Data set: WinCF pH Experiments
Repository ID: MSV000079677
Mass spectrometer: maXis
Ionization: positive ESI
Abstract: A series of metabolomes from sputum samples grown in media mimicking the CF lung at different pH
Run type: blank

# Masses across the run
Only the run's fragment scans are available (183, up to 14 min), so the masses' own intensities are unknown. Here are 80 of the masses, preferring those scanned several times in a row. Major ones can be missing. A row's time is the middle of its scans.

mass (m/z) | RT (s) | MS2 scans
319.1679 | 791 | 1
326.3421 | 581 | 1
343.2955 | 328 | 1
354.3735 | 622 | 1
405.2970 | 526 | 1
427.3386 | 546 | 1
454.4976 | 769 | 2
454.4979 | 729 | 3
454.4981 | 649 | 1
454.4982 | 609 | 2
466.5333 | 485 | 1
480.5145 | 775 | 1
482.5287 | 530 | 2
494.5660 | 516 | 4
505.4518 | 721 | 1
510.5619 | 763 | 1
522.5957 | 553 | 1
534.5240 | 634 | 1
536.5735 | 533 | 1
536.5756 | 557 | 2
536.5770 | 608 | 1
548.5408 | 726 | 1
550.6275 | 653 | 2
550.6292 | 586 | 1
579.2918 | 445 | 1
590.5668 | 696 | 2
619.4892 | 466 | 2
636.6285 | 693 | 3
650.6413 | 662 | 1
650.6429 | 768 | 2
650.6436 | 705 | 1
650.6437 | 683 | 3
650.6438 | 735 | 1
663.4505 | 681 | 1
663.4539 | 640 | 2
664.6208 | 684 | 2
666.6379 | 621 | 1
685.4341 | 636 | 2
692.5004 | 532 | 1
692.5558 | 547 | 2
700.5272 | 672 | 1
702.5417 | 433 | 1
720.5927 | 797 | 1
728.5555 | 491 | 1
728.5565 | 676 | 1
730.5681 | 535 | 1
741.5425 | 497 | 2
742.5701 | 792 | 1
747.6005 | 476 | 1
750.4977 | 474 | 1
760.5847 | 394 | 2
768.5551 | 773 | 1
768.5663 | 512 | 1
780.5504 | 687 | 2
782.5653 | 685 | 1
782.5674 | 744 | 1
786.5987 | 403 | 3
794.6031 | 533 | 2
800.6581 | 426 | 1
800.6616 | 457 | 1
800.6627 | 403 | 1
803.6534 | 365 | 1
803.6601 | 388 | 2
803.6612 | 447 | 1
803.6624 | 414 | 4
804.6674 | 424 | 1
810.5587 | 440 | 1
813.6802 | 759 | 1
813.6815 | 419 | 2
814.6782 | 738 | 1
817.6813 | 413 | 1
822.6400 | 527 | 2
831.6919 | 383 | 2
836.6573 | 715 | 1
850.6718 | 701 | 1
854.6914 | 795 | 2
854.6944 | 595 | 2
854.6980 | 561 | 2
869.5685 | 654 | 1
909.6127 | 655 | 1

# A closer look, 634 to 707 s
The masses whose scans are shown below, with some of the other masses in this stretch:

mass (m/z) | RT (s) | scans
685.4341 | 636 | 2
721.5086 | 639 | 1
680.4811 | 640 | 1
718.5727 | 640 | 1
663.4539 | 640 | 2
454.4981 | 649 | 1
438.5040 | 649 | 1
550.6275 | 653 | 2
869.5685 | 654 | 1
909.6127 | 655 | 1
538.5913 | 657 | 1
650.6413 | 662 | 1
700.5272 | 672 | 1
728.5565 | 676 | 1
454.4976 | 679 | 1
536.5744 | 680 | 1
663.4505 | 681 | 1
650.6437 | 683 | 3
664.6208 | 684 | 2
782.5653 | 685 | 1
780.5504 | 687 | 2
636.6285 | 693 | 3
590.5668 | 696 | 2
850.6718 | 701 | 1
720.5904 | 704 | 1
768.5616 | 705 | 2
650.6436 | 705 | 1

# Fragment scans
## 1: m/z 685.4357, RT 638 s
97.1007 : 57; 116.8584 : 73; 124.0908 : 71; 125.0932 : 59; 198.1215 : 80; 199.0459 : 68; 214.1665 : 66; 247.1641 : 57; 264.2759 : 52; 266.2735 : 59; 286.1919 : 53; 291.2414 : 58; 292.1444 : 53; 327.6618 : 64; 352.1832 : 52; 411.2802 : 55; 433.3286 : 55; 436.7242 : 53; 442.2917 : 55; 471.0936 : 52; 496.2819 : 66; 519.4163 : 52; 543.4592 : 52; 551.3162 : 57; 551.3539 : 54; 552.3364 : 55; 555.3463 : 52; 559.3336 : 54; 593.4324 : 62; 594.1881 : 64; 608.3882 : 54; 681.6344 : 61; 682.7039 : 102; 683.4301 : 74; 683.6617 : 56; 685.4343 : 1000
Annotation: Ion formula C42H63NaO4P+; adduct and structure open. Another ion of the same compound would help confirm this.

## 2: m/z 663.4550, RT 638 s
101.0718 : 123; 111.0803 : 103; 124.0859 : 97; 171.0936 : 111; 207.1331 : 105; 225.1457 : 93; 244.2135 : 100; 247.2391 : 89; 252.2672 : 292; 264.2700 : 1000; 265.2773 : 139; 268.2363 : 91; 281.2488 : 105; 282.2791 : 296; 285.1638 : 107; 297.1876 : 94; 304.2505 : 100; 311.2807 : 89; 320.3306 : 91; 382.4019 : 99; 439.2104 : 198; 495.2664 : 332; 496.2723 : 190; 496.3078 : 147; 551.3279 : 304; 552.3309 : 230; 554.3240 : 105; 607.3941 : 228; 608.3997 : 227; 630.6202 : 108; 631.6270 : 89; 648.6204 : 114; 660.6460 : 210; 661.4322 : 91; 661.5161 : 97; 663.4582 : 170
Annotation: Ion formula C42H64O4P+; adduct and structure open. A better scan would help confirm this.

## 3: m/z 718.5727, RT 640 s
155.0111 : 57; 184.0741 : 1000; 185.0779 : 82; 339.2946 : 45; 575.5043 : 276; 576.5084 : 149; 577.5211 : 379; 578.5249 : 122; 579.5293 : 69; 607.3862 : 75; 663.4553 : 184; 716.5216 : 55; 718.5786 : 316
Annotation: Level 3: PC O-32:1 | C40H80NO7P | [M+H]+. Only the total of carbons and double bonds is known.
Assigned peaks:
- 155.0111 C3H8O5P+
- 575.5043 C37H67O4+
- 576.5084 C33H71NO4P+ loss of C7H10O3
- 577.5211 C37H69O4+
- 718.5786 C40H81NO7P+ precursor

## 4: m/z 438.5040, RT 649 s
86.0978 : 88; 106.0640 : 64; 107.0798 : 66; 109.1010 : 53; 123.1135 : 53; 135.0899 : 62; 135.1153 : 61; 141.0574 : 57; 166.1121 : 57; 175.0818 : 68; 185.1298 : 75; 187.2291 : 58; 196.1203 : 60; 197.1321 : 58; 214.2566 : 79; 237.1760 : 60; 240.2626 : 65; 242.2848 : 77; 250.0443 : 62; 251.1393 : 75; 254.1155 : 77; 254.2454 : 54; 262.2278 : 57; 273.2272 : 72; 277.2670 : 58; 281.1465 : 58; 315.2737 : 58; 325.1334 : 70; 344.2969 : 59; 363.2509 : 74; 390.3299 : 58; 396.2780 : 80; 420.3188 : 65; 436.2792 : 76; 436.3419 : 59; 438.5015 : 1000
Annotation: Tentative composition C30H64N+.

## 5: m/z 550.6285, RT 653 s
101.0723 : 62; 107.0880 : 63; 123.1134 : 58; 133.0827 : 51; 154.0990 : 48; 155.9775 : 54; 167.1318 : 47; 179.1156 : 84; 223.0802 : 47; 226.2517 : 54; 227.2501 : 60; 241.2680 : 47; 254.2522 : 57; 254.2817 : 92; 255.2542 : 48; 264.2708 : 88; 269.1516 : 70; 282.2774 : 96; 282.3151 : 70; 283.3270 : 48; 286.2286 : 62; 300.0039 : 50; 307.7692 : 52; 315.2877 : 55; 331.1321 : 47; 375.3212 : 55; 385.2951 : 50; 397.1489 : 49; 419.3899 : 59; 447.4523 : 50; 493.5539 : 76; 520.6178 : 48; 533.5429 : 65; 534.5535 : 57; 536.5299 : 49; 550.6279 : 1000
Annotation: Tentative composition C38H80N+.

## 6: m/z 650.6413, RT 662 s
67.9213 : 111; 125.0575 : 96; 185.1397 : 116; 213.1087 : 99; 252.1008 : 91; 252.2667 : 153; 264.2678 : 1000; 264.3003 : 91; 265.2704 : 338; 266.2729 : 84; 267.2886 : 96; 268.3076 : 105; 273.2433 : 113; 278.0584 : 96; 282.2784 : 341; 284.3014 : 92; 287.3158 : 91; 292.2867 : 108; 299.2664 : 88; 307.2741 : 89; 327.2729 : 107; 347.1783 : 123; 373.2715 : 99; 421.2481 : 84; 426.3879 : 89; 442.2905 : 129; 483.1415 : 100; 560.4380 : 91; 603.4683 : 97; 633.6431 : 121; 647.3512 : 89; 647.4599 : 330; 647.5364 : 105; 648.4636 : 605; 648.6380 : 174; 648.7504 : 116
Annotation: The fragments point to ceramide: Cer 18:1;O2/24:0, C42H83NO3, [M+H]+. Double-bond positions are not determined.
Assigned peaks:
- 252.2667 C17H34N+
- 264.2678 C18H34N+
- 273.2433 C16H33O3+
- 282.2784 C18H36NO+

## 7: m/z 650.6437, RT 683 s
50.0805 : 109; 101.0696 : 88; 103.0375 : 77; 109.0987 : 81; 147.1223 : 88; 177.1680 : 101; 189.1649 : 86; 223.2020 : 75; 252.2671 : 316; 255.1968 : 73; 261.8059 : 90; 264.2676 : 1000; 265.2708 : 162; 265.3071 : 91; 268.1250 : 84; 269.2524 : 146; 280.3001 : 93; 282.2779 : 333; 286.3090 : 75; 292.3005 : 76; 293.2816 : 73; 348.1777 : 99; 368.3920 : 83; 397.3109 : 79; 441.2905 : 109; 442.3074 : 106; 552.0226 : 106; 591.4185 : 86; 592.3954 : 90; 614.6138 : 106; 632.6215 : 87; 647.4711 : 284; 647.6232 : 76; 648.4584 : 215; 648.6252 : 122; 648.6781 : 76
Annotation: The fragments point to ceramide: Cer 18:1;O2/24:0, C42H83NO3, [M+H]+.
Assigned peaks:
- 252.2671 C17H34N+
- 255.1968 C15H27O3+
- 264.2676 C18H34N+
- 280.3001 C19H38N+
- 282.2779 C18H36NO+
- 286.3090 C18H40NO+
- 292.3005 C20H38N+
- 293.2816 C20H37O+

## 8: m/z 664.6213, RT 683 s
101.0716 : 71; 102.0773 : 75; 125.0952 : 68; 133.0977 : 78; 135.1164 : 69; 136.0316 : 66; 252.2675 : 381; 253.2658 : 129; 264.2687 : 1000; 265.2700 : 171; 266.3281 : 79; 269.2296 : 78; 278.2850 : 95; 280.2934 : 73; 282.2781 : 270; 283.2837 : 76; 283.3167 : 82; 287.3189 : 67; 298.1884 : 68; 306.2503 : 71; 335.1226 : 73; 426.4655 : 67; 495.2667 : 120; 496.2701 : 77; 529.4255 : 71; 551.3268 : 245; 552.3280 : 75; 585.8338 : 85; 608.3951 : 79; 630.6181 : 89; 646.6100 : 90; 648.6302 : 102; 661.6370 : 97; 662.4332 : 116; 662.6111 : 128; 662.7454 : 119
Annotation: Likely the lipid Cer 42:2;O3 (C42H81NO4, [M+H]+).
Assigned peaks:
- 125.0952 C8H13O+
- 135.1164 C10H15+
- 252.2675 C17H34N+
- 264.2687 C18H34N+
- 278.2850 C19H36N+
- 282.2781 C18H36NO+
- 426.4655 C28H60NO+
- 646.6100 C42H80NO3+ loss of H2O

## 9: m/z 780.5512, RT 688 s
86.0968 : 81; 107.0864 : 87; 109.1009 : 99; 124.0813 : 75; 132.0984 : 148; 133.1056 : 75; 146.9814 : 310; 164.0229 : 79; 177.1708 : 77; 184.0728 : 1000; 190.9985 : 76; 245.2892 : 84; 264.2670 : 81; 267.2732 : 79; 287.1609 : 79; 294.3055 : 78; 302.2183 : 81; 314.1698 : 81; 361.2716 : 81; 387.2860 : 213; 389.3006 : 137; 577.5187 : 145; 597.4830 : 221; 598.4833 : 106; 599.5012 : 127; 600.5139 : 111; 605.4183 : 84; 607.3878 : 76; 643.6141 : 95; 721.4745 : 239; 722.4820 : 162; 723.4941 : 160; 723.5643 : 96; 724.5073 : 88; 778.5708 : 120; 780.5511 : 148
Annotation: Ion C44H79NO8P+, likely [M+H]+ of C44H78NO8P; structure open.
Assigned peaks:
- 86.0968 C5H12N+
- 107.0864 C8H11+
- 109.1009 C8H13+
- 264.2670 C18H34N+
- 287.1609 C11H28O6P+
- 361.2716 C23H37O3+
- 577.5187 C37H69O4+
- 599.5012 C39H67O4+ loss of C5H12NO4P
- 605.4183 C32H62O8P+ loss of C12H17N
- 721.4745 C41H70O8P+ loss of C3H9N
- 723.4941 C41H72O8P+ loss of C3H7N
- 780.5511 C44H79NO8P+ precursor

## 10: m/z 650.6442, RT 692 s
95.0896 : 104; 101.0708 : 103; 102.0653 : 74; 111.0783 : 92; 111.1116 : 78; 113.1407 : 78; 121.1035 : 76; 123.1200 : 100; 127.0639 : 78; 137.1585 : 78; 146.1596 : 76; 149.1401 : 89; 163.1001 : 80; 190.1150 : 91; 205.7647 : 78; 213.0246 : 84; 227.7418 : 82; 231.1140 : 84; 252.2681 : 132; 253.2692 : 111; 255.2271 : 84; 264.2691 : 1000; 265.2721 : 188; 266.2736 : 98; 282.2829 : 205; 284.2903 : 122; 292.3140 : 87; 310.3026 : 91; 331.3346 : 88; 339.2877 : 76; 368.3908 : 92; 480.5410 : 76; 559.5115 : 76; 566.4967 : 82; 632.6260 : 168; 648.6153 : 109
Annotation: Ion C42H84NO3+, likely [M+H]+ of C42H83NO3; structure open.

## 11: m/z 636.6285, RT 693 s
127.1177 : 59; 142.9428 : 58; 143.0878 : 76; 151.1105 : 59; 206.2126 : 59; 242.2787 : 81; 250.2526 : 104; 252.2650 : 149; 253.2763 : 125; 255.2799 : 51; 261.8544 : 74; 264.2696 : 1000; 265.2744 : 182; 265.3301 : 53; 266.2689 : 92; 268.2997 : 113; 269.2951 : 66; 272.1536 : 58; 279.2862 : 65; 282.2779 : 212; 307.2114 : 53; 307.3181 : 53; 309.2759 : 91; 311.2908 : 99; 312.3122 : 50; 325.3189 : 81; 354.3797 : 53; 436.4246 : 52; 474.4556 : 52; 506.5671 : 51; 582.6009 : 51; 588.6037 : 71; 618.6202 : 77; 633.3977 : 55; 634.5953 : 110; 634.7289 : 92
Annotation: Fragments are those of a ceramide. Mass fits Cer 18:1;O2/23:0, C41H81NO3, as [M+H]+.
Assigned peaks:
- 151.1105 C10H15O+
- 250.2526 C17H32N+
- 264.2696 C18H34N+
- 268.2997 C18H38N+
- 282.2779 C18H36NO+
- 506.5671 C35H72N+ loss of C6H10O3
- 588.6037 C40H78NO+ loss of CH4O2
- 618.6202 C41H80NO2+ loss of H2O

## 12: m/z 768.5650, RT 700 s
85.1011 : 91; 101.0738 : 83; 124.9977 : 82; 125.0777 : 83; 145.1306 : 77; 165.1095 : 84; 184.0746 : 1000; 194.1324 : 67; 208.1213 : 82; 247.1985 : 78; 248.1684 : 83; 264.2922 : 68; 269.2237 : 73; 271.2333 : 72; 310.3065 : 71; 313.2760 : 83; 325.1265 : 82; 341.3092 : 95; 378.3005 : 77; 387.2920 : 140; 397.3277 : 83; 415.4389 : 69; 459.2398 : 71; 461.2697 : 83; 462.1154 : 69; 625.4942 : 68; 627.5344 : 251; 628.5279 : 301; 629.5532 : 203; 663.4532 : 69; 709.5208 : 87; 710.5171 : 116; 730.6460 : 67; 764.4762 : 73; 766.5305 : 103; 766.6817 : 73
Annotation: A weak lead: SM 37:6;O3, C42H75N2O7P, [M+NH4]+.
Assigned peaks:
- 85.1011 C6H13+
- 124.9977 C4HN2O3+
- 269.2237 C15H29N2O2+

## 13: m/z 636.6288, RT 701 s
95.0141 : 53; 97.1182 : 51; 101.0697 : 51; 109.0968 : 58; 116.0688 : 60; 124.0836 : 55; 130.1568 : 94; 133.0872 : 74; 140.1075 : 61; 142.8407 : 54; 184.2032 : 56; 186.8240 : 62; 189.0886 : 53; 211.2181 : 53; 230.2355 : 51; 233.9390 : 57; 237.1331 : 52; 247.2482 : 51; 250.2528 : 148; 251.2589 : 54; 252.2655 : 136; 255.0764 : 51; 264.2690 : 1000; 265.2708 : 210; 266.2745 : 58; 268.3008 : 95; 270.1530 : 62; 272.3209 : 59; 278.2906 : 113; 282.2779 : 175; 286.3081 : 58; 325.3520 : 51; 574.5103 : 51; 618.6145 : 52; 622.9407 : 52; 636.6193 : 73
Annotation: Level 3: Cer 18:1;O2/23:0 | C41H81NO3 | [M+H]+.
Assigned peaks:
- 140.1075 C8H14NO+
- 250.2528 C17H32N+
- 264.2690 C18H34N+
- 268.3008 C18H38N+
- 282.2779 C18H36NO+
- 618.6145 C41H80NO2+ loss of H2O

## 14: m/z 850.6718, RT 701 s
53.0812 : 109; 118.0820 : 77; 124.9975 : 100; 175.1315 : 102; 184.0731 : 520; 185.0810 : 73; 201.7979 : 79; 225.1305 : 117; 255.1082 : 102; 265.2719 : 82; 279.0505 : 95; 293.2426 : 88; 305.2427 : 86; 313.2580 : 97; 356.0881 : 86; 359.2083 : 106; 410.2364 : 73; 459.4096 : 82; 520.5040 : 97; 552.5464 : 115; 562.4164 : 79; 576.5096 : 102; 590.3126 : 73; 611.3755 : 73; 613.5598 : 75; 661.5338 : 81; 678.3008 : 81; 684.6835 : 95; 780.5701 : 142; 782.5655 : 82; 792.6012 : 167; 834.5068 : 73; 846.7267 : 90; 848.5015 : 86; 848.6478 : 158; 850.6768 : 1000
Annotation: Level 3: PC O-42:5 | C50H92NO7P | [M+H]+.
Assigned peaks:
- 175.1315 C9H19O3+
- 185.0810 C9H13O4+
- 562.4164 C34H59O4P+•
- 576.5096 C33H71NO4P+
- 661.5338 C41H74O4P+ loss of C9H19NO3
- 792.6012 C47H85O7P+•
- 850.6768 C50H93NO7P+ precursor

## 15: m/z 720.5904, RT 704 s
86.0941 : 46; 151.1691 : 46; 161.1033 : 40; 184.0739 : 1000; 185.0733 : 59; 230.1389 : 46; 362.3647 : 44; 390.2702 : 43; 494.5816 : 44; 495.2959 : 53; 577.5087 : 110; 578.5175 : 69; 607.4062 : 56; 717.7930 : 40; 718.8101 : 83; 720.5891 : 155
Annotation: Lipid: PC O-32:0 (C40H82NO7P, [M+H]+).
Assigned peaks:
- 230.1389 C11H20NO4+
- 720.5891 C40H83NO7P+ precursor

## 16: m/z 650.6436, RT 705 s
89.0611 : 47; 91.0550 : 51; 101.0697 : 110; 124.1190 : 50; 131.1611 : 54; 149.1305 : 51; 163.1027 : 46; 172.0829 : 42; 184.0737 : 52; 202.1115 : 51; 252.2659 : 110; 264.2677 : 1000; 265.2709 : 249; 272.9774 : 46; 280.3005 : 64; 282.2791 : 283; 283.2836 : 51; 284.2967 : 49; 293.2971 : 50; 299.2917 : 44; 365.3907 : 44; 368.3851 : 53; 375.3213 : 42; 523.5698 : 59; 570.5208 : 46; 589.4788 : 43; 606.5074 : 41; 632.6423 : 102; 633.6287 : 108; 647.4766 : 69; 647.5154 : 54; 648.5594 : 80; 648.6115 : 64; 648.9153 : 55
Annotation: Lipid: Cer 18:1;O2/24:0 (C42H83NO3, [M+H]+).
Assigned peaks:
- 91.0550 C7H7+
- 264.2677 C18H34N+
- 280.3005 C19H38N+
- 282.2791 C18H36NO+

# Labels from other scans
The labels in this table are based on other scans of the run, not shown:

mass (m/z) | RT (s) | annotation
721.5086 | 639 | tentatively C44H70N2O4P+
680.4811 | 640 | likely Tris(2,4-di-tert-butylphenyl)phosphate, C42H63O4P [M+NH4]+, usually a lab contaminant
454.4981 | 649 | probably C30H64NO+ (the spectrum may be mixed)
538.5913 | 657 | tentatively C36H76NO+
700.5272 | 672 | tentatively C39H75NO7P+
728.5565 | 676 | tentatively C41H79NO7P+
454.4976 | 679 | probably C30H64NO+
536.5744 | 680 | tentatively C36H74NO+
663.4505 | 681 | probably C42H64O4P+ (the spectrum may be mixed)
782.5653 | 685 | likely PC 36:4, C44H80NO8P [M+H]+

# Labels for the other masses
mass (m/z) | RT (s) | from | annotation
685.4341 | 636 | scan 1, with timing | probably [M+Na]+ of the molecule that gives 680.4811 (likely Tris(2,4-di-tert-butylphenyl)phosphate), usually a lab contaminant
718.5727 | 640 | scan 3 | PC O-32:1, C40H80NO7P [M+H]+
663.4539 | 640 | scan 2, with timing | probably [M+H]+ of the molecule that gives 680.4811 (likely Tris(2,4-di-tert-butylphenyl)phosphate), usually a lab contaminant
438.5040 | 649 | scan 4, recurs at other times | tentatively C30H64N+ (perhaps background, or a peak's tail)
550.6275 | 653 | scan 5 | tentatively C38H80N+
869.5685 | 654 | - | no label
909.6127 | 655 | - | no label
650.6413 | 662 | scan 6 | Cer 18:1;O2/24:0, C42H83NO3 [M+H]+
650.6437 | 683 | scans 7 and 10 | Cer 18:1;O2/24:0, C42H83NO3 [M+H]+
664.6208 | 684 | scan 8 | likely Cer 42:2;O3, C42H81NO4 [M+H]+
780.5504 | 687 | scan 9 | probably C44H78NO8P [M+H]+
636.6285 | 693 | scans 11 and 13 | Cer 18:1;O2/23:0, C41H81NO3 [M+H]+
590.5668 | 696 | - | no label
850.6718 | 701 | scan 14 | PC O-42:5, C50H92NO7P [M+H]+
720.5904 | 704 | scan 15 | PC O-32:0, C40H82NO7P [M+H]+
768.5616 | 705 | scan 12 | tentatively SM 37:6;O3, C42H75N2O7P [M+NH4]+
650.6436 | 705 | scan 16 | Cer 18:1;O2/24:0, C42H83NO3 [M+H]+

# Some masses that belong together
- At 640 s, 3 masses probably come from one molecule, likely Tris(2,4-di-tert-butylphenyl)phosphate (C42H63O4P), usually a lab contaminant: 680.4811 [M+NH4]+, 663.4539 [M+H]+ and 685.4341 [M+Na]+.